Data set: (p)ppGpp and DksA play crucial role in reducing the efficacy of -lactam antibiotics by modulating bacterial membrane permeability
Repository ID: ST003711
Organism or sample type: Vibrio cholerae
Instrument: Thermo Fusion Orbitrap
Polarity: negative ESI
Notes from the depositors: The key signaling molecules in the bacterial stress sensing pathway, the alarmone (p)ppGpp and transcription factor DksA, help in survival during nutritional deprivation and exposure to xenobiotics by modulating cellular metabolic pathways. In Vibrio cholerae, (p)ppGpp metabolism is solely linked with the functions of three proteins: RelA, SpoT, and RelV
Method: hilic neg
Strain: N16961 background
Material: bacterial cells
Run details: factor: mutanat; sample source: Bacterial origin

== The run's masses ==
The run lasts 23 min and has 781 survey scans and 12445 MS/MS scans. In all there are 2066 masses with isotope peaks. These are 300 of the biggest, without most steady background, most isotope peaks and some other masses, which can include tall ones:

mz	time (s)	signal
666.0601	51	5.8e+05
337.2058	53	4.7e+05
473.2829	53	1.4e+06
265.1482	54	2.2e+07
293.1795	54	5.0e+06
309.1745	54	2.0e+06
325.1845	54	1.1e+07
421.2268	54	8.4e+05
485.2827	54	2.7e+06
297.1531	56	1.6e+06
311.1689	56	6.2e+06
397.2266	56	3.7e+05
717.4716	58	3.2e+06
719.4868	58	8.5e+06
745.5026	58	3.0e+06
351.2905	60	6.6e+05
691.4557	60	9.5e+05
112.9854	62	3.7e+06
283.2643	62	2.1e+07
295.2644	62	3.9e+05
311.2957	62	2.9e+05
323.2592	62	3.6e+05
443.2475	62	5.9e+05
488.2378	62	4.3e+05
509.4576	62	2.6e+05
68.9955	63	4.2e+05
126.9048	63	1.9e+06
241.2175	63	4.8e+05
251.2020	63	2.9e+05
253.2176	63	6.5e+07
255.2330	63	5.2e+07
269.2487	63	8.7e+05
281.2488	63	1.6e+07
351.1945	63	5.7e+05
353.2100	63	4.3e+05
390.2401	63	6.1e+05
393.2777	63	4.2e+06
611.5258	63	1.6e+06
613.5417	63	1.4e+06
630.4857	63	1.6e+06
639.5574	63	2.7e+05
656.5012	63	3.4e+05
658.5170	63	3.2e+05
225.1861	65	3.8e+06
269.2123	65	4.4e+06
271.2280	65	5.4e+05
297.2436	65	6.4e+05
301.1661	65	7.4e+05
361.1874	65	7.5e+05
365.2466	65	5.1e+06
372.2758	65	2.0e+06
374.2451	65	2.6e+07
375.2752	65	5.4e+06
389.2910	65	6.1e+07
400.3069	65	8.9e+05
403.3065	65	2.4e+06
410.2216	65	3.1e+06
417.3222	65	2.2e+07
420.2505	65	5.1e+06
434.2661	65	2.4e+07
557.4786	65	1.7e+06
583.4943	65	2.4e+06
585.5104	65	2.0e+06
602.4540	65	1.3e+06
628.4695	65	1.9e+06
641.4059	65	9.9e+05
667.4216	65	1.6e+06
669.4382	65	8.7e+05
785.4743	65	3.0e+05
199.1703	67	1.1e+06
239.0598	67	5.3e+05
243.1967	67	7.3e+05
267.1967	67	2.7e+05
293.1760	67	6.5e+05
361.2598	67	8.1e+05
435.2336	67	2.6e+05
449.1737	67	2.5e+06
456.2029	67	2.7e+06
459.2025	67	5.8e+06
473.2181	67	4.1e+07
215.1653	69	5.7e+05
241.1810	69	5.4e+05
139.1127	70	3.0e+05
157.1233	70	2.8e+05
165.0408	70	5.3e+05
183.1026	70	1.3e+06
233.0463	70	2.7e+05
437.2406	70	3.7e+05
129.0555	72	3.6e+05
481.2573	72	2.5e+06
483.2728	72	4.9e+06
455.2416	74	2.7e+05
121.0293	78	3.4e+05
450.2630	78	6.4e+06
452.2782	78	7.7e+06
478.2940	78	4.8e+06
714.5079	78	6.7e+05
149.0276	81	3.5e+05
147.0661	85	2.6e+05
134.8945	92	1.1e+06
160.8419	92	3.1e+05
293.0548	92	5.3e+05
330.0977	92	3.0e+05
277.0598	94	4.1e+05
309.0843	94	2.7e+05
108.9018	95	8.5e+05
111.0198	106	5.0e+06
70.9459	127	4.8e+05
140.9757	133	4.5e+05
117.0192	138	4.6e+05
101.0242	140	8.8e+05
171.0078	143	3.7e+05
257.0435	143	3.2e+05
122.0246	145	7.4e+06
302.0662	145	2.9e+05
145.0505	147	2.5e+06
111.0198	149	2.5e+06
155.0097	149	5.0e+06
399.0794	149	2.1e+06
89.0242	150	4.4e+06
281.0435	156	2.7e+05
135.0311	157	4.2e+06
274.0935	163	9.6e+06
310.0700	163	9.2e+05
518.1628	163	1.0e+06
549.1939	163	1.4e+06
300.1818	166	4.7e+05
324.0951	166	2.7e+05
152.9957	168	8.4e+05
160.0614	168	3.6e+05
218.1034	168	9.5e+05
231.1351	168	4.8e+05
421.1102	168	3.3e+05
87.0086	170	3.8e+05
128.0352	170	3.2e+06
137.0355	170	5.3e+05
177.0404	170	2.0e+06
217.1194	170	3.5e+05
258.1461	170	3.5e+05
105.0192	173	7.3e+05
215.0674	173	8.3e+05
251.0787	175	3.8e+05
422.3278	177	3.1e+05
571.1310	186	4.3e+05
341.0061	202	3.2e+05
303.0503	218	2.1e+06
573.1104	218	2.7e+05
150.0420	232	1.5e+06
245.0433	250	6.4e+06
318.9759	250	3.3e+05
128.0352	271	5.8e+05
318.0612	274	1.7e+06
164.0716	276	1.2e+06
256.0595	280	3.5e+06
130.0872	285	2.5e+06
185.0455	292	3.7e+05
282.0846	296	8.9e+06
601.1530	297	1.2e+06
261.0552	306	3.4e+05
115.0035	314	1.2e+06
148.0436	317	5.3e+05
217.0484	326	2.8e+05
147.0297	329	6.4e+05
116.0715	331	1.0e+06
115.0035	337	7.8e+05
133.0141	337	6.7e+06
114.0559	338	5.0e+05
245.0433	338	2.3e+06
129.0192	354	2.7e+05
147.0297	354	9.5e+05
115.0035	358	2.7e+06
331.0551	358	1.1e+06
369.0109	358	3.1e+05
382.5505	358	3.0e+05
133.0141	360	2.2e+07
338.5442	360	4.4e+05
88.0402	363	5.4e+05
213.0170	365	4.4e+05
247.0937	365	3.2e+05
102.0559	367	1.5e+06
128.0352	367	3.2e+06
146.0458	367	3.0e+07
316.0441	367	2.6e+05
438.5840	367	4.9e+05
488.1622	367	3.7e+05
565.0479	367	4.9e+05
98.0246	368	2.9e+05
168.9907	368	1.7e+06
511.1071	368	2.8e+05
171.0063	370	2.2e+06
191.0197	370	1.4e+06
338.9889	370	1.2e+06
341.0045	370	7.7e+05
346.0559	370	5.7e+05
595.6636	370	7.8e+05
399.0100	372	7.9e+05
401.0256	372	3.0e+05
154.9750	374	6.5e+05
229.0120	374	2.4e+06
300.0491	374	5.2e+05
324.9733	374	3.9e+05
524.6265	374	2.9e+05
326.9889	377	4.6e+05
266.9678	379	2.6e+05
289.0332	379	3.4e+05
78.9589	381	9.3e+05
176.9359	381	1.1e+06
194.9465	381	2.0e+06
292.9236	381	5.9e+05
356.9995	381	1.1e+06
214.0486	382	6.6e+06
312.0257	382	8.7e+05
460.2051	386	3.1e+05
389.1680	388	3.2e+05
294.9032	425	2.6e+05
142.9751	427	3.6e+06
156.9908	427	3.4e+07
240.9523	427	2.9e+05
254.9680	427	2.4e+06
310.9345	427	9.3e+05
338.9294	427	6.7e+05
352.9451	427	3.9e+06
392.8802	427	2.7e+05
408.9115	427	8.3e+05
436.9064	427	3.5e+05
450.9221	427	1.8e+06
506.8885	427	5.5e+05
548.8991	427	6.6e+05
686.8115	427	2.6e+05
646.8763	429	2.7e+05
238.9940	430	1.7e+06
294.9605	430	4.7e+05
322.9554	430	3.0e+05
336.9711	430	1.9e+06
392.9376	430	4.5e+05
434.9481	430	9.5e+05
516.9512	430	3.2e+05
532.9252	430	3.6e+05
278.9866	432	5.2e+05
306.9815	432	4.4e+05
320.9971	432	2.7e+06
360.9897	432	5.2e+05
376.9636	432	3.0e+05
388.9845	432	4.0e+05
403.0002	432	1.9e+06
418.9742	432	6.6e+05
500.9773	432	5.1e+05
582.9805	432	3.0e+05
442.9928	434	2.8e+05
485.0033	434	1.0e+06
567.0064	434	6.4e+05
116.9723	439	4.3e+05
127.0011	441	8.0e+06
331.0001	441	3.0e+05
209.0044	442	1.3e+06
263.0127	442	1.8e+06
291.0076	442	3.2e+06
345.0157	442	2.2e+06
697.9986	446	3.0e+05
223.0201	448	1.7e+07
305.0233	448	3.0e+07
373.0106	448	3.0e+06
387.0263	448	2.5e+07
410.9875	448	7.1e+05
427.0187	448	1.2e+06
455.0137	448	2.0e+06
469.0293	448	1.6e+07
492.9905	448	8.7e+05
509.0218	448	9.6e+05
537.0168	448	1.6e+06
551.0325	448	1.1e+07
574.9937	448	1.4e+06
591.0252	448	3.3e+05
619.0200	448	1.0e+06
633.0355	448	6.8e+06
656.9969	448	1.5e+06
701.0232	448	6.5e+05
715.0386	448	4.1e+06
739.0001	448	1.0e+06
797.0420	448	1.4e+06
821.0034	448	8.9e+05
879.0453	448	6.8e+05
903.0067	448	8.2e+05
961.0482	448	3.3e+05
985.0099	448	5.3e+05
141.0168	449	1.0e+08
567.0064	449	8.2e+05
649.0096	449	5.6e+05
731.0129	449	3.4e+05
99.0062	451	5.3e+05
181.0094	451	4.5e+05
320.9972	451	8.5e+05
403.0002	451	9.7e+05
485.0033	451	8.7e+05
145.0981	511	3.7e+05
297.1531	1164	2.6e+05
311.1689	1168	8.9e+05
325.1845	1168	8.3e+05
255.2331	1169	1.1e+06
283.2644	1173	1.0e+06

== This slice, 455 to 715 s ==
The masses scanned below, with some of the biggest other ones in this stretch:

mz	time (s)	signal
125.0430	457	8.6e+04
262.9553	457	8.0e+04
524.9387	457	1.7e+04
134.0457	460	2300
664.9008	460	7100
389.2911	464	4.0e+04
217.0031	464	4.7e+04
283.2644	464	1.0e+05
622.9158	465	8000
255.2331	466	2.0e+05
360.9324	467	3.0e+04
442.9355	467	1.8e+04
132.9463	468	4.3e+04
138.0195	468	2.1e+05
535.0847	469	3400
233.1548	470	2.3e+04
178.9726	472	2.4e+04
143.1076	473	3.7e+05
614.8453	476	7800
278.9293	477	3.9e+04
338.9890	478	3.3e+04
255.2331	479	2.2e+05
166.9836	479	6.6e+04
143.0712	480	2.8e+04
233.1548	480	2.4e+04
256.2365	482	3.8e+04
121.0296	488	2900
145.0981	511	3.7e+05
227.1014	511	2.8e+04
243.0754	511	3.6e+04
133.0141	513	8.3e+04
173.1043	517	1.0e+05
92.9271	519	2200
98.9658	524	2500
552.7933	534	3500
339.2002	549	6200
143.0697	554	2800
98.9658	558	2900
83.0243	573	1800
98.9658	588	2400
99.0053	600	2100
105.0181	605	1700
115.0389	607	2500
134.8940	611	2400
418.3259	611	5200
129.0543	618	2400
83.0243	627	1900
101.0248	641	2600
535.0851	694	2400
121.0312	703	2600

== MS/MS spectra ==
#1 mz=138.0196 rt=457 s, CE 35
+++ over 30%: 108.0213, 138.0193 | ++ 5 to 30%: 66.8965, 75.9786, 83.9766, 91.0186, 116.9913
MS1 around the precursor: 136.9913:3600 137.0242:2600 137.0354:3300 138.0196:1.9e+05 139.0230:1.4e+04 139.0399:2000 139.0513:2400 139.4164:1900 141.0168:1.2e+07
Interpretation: Tentatively 2-nitrophenol, O=[N+]([O-])c1ccccc1O (C6H5NO3, [M-H]-).

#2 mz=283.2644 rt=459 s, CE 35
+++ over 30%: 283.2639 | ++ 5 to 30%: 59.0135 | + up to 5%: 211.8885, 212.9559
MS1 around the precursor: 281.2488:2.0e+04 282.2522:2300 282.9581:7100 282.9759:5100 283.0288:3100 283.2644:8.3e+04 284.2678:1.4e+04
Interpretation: The ion is C18H35O2-.

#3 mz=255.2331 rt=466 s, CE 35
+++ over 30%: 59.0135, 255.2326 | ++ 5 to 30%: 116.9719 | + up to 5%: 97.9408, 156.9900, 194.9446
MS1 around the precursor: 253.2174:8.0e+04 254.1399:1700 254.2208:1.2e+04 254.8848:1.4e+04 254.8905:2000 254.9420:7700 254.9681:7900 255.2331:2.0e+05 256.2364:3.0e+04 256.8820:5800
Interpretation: Ion C16H31O2-, likely [M-H]- of C16H32O2; structure open. Estimated probability 0.79.
Structure candidates for C16H32O2 [M-H]-, most likely first:
Palmitic acid, CCCCCCCCCCCCCCCC(=O)O, p=0.35
Tetradecyl acetate, CCCCCCCCCCCCCCOC(C)=O, p=0.11
other, p=0.54
Peak formulas, by exact mass:
59.0135 C2H3O2-
255.2326 C16H31O2- precursor

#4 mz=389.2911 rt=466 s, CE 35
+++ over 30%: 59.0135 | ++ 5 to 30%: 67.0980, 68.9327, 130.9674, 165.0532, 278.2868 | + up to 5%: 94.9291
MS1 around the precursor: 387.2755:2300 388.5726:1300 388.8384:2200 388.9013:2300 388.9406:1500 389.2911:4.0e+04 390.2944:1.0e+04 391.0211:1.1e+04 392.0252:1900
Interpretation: Ion formula probably C21H41O6-. Estimated probability 0.79.
Peak formulas, by exact mass:
59.0135 C2H3O2-

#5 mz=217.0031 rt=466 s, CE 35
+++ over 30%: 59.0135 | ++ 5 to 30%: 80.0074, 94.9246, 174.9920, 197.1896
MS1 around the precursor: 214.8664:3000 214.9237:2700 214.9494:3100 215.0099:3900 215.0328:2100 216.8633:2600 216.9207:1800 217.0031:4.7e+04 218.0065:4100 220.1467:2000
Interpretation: Precursor loses C2H2O to 174.9920. Formula candidates: C4H11O6P2- 0.11.

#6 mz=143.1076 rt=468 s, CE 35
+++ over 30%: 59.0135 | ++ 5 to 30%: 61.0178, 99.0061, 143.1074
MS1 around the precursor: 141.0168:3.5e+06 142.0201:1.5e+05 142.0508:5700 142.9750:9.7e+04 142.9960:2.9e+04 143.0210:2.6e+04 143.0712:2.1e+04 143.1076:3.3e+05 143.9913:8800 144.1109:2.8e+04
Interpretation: Ion C8H15O2-, likely [M-H]- of C8H16O2; structure open. Estimated probability 0.84.
Structure candidates for C8H16O2 [M-H]-, most likely first:
octanoate, CCCCCCCC(=O)O, p=0.27
Hexyl acetate, CCCCCCOC(C)=O, p=0.06
other, p=0.67
Peak formulas, by exact mass:
59.0135 C2H3O2- (C6H12 lost)
143.1074 C8H15O2- precursor

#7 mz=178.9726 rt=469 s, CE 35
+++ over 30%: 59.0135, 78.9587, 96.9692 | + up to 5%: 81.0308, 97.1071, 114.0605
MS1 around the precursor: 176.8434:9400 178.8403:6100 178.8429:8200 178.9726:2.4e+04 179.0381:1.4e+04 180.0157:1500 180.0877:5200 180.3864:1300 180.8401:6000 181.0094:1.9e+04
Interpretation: Likely salt cluster ion: C2H5O6PNa-. Estimated probability 0.96. The spectrum may be mixed.

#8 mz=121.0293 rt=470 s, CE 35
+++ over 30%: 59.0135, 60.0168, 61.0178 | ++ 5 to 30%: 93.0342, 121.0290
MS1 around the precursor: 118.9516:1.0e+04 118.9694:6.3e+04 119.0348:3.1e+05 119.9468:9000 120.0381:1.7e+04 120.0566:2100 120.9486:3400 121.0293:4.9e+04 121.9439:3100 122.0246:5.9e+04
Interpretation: Ion C7H5O2-, likely [M-H]- of C7H6O2; structure open.

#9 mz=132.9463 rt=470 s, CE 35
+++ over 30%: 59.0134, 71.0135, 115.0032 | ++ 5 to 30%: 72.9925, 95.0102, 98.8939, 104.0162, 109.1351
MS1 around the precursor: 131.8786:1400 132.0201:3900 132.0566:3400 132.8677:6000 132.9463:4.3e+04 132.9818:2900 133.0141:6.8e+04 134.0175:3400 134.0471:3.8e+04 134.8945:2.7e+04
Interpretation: Not annotated. The spectrum may be mixed.

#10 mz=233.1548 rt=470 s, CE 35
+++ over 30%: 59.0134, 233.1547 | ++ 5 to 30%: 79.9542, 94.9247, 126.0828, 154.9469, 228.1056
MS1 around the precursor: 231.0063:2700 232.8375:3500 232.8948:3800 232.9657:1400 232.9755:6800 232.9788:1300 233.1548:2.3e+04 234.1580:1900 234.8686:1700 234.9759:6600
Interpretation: Ion formula probably C15H21O2-. This scan alone may not settle the call.

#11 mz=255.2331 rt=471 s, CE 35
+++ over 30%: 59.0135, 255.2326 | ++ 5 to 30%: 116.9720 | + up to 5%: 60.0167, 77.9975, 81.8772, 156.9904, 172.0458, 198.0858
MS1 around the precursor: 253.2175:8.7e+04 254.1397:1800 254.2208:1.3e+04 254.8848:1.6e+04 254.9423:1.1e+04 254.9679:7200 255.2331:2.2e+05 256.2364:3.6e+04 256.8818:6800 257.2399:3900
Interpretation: The ion is C16H31O2-. This scan alone may not settle the call. Estimated probability 0.98.
Structure candidates for C16H32O2 [M-H]-, most likely first:
Tetradecyl acetate, CCCCCCCCCCCCCCOC(C)=O, p=0.11
tetradecan-2-yl acetate, CCCCCCCCCCCCC(C)OC(C)=O, p=0.04
tetradecan-6-yl acetate, CCCCCCCCC(CCCCC)OC(C)=O, p=0.03
tetradecan-7-yl acetate, CCCCCCCC(CCCCCC)OC(C)=O, p=0.03
other, p=0.79
Peak formulas, by exact mass:
59.0135 C2H3O2-
255.2326 C16H31O2- precursor

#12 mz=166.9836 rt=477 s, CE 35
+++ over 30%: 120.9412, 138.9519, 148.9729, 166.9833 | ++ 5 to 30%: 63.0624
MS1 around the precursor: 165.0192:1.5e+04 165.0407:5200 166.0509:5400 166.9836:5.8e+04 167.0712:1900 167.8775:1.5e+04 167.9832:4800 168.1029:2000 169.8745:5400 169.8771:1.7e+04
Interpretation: Likely inorganic or metal-containing ion. Estimated probability 0.65.

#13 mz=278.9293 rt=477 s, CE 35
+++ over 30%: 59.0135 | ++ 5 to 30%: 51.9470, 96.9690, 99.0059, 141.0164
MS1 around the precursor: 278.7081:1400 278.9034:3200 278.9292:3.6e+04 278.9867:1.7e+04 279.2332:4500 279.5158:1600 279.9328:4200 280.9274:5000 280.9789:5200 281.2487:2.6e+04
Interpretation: Likely salt cluster ion: C4H6O8ClNaK-. Estimated probability 0.97.

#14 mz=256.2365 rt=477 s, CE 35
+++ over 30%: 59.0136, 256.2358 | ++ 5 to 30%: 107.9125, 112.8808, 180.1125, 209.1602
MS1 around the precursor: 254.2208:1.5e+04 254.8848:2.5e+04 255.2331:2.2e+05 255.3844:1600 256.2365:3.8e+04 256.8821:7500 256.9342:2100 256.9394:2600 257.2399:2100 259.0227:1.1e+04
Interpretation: Ion C16H31O2-, likely [M-H]- of C16H32O2; structure open. The selected precursor is its M+1 isotope peak. Estimated probability 0.74.

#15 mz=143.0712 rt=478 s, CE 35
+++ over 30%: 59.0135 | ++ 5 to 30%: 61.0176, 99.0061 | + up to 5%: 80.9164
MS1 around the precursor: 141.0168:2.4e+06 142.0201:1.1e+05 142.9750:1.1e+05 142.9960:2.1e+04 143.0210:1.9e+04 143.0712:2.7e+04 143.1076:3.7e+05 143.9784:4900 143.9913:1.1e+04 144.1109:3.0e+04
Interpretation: Ion C7H11O3-, likely [M-H]- of C7H12O3; structure open. Estimated probability 0.77. The spectrum may be mixed.
Peak formulas, by exact mass:
59.0135 C2H3O2- (C5H8O lost)

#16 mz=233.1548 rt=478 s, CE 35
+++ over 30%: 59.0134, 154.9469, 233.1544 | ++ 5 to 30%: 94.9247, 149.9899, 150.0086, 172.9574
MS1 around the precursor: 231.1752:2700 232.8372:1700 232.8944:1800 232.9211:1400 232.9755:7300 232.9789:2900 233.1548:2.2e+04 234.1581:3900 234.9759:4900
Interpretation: Ion formula probably C15H21O2-. This scan alone may not settle the call. Some main peaks are unassigned, so the spectrum may be mixed.

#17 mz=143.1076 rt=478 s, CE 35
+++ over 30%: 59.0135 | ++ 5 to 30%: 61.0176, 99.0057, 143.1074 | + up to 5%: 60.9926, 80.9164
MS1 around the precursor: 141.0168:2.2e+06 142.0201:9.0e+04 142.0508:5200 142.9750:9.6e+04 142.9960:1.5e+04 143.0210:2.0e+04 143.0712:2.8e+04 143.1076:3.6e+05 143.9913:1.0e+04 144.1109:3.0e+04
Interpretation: Ion C8H15O2-, likely [M-H]- of C8H16O2; structure open. Estimated probability 0.85.
Structure candidates for C8H16O2 [M-H]-, most likely first:
octanoate, CCCCCCCC(=O)O, p=0.27
Hexyl acetate, CCCCCCOC(C)=O, p=0.06
other, p=0.67
Peak formulas, by exact mass:
59.0135 C2H3O2- (C6H12 lost)
143.1074 C8H15O2- precursor

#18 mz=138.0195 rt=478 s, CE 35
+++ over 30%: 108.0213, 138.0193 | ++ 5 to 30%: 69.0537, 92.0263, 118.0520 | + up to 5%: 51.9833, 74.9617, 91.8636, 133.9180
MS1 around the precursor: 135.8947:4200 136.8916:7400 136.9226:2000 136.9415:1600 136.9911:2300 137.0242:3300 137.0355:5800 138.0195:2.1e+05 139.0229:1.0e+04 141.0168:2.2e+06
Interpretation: The ion is C6H4NO3-. This scan alone may not settle the call.

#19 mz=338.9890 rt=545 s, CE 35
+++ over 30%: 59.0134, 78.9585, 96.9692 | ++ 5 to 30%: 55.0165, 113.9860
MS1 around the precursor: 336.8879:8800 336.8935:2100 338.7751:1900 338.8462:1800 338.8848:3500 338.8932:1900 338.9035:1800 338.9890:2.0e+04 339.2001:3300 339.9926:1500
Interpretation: Ion C6H13O12P2-, likely [M-H]- of C6H14O12P2; structure open. Estimated probability 0.95.
Structure candidates for C6H14O12P2 [M-H]-, most likely first:
1,6-di-O-phosphono-fructose, O=C(COP(=O)(O)O)C(O)C(O)C(O)COP(=O)(O)O, p=0.30
Glucose-1,6-diphosphate, O=P(O)(O)OCC1OC(OP(=O)(O)O)C(O)C(O)C1O, p=0.12
Fructose 2,6-bisphosphate, O=P(O)(O)OCC1OC(CO)(OP(=O)(O)O)C(O)C1O, p=0.07
Fosfructose, O=P(O)(O)OCC1OC(O)(COP(=O)(O)O)C(O)C1O, p=0.06
other, p=0.45
Peak formulas, by exact mass:
59.0134 C2H3O2-
78.9585 O3P-
96.9692 H2O4P-

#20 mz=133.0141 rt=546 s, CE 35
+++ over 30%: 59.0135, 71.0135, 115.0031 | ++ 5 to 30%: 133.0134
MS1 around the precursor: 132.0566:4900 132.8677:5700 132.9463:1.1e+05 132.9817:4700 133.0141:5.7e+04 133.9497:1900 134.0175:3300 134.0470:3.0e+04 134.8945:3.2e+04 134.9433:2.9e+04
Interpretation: The ion is C4H5O5-. Estimated probability 1.00.
Peak formulas, by exact mass:
59.0135 C2H3O2- (C2H2O3 lost)
71.0135 C3H3O2- (CH2O3 lost)
115.0031 C4H3O4- (H2O lost)
133.0134 C4H5O5- precursor

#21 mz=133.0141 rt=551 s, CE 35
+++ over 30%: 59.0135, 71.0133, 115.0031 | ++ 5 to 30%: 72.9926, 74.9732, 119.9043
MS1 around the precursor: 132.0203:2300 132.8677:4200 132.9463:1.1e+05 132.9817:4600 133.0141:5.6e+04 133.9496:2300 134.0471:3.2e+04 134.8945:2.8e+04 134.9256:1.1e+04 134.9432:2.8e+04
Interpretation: The ion is C4H5O5-. Estimated probability 1.00.
Peak formulas, by exact mass:
59.0135 C2H3O2- (C2H2O3 lost)
71.0133 C3H3O2- (CH2O3 lost)
72.9926 C2HO3- (C2H4O2 lost)
115.0031 C4H3O4- (H2O lost)

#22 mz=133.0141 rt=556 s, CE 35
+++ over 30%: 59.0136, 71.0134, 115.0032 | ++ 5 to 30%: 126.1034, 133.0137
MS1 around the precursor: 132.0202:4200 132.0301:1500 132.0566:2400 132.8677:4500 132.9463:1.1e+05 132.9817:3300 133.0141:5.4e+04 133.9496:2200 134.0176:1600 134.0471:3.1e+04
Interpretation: The ion is C4H5O5-. Estimated probability 1.00.
Peak formulas, by exact mass:
59.0136 C2H3O2- (C2H2O3 lost)
71.0134 C3H3O2- (CH2O3 lost)
115.0032 C4H3O4- (H2O lost)
133.0137 C4H5O5- precursor

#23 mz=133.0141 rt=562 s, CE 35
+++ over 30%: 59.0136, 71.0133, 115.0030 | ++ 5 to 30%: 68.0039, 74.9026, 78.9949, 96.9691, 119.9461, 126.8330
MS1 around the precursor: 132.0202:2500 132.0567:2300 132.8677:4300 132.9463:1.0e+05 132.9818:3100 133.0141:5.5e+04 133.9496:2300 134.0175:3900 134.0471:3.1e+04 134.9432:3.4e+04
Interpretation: The ion is C4H5O5-. Estimated probability 1.00.
Peak formulas, by exact mass:
59.0136 C2H3O2- (C2H2O3 lost)
71.0133 C3H3O2- (CH2O3 lost)
115.0030 C4H3O4- (H2O lost)

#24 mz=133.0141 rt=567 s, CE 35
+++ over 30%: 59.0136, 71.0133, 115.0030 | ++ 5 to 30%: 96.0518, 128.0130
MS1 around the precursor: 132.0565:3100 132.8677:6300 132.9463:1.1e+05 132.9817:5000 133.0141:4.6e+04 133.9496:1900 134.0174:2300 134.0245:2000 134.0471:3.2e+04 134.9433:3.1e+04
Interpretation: The ion is C4H5O5-. Estimated probability 1.00.
Peak formulas, by exact mass:
59.0136 C2H3O2- (C2H2O3 lost)
71.0133 C3H3O2- (CH2O3 lost)
115.0030 C4H3O4- (H2O lost)

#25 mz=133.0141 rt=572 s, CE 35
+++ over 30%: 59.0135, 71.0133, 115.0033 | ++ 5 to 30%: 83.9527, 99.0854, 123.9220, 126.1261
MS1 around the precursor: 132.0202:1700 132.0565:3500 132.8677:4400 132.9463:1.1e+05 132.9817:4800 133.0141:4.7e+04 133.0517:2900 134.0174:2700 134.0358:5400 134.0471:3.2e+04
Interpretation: The ion is C4H5O5-. Estimated probability 1.00.
Peak formulas, by exact mass:
59.0135 C2H3O2- (C2H2O3 lost)
71.0133 C3H3O2- (CH2O3 lost)
115.0033 C4H3O4- (H2O lost)

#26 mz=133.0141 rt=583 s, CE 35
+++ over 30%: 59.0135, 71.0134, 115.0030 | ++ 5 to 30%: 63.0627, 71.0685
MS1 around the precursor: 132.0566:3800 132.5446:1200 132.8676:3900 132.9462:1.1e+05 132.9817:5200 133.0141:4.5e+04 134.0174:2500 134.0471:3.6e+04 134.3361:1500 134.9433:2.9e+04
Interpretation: The ion is C4H5O5-. Estimated probability 1.00.
Peak formulas, by exact mass:
59.0135 C2H3O2- (C2H2O3 lost)
71.0134 C3H3O2- (CH2O3 lost)
115.0030 C4H3O4- (H2O lost)

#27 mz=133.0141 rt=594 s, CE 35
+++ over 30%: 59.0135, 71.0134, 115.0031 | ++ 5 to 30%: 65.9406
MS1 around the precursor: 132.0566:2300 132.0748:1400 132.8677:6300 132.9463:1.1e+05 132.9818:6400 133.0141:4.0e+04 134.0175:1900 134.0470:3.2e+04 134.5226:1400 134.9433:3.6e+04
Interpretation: The ion is C4H5O5-. Estimated probability 1.00.
Peak formulas, by exact mass:
59.0135 C2H3O2- (C2H2O3 lost)
71.0134 C3H3O2- (CH2O3 lost)
115.0031 C4H3O4- (H2O lost)

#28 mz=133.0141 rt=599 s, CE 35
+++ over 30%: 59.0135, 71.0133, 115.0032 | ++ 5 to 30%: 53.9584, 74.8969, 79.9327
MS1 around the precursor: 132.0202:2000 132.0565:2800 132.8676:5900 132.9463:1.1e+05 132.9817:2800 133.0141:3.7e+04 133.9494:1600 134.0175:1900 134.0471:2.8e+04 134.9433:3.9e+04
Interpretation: The ion is C4H5O5-. Estimated probability 1.00.
Peak formulas, by exact mass:
59.0135 C2H3O2- (C2H2O3 lost)
71.0133 C3H3O2- (CH2O3 lost)
115.0032 C4H3O4- (H2O lost)

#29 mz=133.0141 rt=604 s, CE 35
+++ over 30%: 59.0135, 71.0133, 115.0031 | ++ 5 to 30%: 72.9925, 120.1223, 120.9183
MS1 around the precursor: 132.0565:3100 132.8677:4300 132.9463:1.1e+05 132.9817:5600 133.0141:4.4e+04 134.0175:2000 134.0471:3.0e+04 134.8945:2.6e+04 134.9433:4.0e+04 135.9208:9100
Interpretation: The ion is C4H5O5-. Estimated probability 1.00.
Peak formulas, by exact mass:
59.0135 C2H3O2- (C2H2O3 lost)
71.0133 C3H3O2- (CH2O3 lost)
72.9925 C2HO3- (C2H4O2 lost)
115.0031 C4H3O4- (H2O lost)

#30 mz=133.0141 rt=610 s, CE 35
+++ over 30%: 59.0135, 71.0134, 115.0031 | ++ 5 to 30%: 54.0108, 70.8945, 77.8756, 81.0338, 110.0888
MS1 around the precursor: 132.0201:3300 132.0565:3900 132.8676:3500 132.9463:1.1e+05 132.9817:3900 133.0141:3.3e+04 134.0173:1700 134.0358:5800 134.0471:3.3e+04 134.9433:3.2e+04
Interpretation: The ion is C4H5O5-. Estimated probability 1.00.
Peak formulas, by exact mass:
59.0135 C2H3O2- (C2H2O3 lost)
71.0134 C3H3O2- (CH2O3 lost)
115.0031 C4H3O4- (H2O lost)

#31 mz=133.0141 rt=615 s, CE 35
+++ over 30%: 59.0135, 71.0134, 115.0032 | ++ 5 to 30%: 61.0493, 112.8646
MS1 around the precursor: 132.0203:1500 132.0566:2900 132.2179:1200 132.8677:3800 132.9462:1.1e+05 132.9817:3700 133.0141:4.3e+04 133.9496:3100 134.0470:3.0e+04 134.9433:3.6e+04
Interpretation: The ion is C4H5O5-. Estimated probability 1.00.
Peak formulas, by exact mass:
59.0135 C2H3O2- (C2H2O3 lost)
71.0134 C3H3O2- (CH2O3 lost)
115.0032 C4H3O4- (H2O lost)

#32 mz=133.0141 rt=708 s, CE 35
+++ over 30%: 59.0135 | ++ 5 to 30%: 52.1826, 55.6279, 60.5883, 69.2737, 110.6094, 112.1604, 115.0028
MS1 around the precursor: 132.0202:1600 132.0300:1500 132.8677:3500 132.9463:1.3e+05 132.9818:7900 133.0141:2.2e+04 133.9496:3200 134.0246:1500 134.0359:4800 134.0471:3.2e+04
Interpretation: The ion is C4H5O5-. Estimated probability 0.99. The spectrum may be mixed.
Peak formulas, by exact mass:
59.0135 C2H3O2- (C2H2O3 lost)
115.0028 C4H3O4- (H2O lost)

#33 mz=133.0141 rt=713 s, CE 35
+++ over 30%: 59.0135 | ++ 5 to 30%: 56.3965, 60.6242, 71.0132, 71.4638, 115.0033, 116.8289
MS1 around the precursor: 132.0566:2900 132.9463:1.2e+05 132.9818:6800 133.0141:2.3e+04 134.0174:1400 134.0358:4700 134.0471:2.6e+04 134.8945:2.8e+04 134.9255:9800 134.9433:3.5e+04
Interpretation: The ion is C4H5O5-. Estimated probability 1.00. The spectrum may be mixed.
Peak formulas, by exact mass:
59.0135 C2H3O2- (C2H2O3 lost)
71.0132 C3H3O2- (CH2O3 lost)
115.0033 C4H3O4- (H2O lost)

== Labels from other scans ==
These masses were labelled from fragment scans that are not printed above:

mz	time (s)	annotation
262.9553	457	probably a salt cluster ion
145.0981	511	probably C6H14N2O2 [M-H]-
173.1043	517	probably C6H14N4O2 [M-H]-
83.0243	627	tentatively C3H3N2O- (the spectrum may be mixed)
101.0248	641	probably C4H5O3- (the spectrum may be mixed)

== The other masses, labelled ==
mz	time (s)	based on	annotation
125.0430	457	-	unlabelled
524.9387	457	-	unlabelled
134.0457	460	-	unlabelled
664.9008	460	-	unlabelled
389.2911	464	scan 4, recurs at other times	tentatively C21H41O6- (perhaps background, or a peak's tail)
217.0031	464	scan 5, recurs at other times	unlabelled (perhaps background, or a peak's tail)
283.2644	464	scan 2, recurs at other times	probably C18H35O2- (perhaps background, or a peak's tail)
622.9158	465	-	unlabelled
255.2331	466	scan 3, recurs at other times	probably C16H32O2 [M-H]- (perhaps background, or a peak's tail)
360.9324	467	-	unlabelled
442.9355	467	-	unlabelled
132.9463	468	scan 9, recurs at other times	unlabelled (perhaps background, or a peak's tail)
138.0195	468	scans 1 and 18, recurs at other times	tentatively 2-nitrophenol, C6H5NO3 [M-H]- (perhaps background, or a peak's tail)
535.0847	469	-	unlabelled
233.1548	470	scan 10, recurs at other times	tentatively C15H21O2- (perhaps background, or a peak's tail)
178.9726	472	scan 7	probably a salt cluster ion
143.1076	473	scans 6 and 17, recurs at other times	probably C8H16O2 [M-H]- (perhaps background, or a peak's tail)
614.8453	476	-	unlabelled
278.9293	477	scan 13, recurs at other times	probably a salt cluster ion (perhaps background, or a peak's tail)
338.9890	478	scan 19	probably C6H14O12P2 [M-H]-
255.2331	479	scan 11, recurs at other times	probably C16H31O2- (perhaps background, or a peak's tail)
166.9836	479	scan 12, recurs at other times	probably an inorganic or metal-containing ion (perhaps background, or a peak's tail)
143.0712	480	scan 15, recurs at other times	probably C7H12O3 [M-H]- (the spectrum may be mixed) (perhaps background, or a peak's tail)
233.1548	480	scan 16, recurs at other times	tentatively C15H21O2- (the spectrum may be mixed) (perhaps background, or a peak's tail)
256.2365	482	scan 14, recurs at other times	perhaps an isotope peak of C16H31O2- (perhaps background, or a peak's tail)
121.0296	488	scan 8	probably C7H6O2 [M-H]-
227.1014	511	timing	probably [M-H+CH3COONa]- of the molecule that gives 145.0981 (C6H14N2O2)
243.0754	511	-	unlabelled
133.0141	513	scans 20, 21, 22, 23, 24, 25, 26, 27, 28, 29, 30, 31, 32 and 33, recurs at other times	C4H5O5- (perhaps background, or a peak's tail)
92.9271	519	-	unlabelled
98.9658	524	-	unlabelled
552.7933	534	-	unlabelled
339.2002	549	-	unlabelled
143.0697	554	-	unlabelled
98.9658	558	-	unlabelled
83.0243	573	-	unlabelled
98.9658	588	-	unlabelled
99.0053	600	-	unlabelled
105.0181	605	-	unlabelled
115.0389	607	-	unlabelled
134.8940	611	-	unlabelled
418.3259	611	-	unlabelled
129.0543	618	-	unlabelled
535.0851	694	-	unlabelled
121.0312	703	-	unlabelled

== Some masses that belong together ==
- At 511 s, 2 masses probably come from one molecule, C6H14N2O2: 145.0981 [M-H]- and 227.1014 [M-H+CH3COONa]-.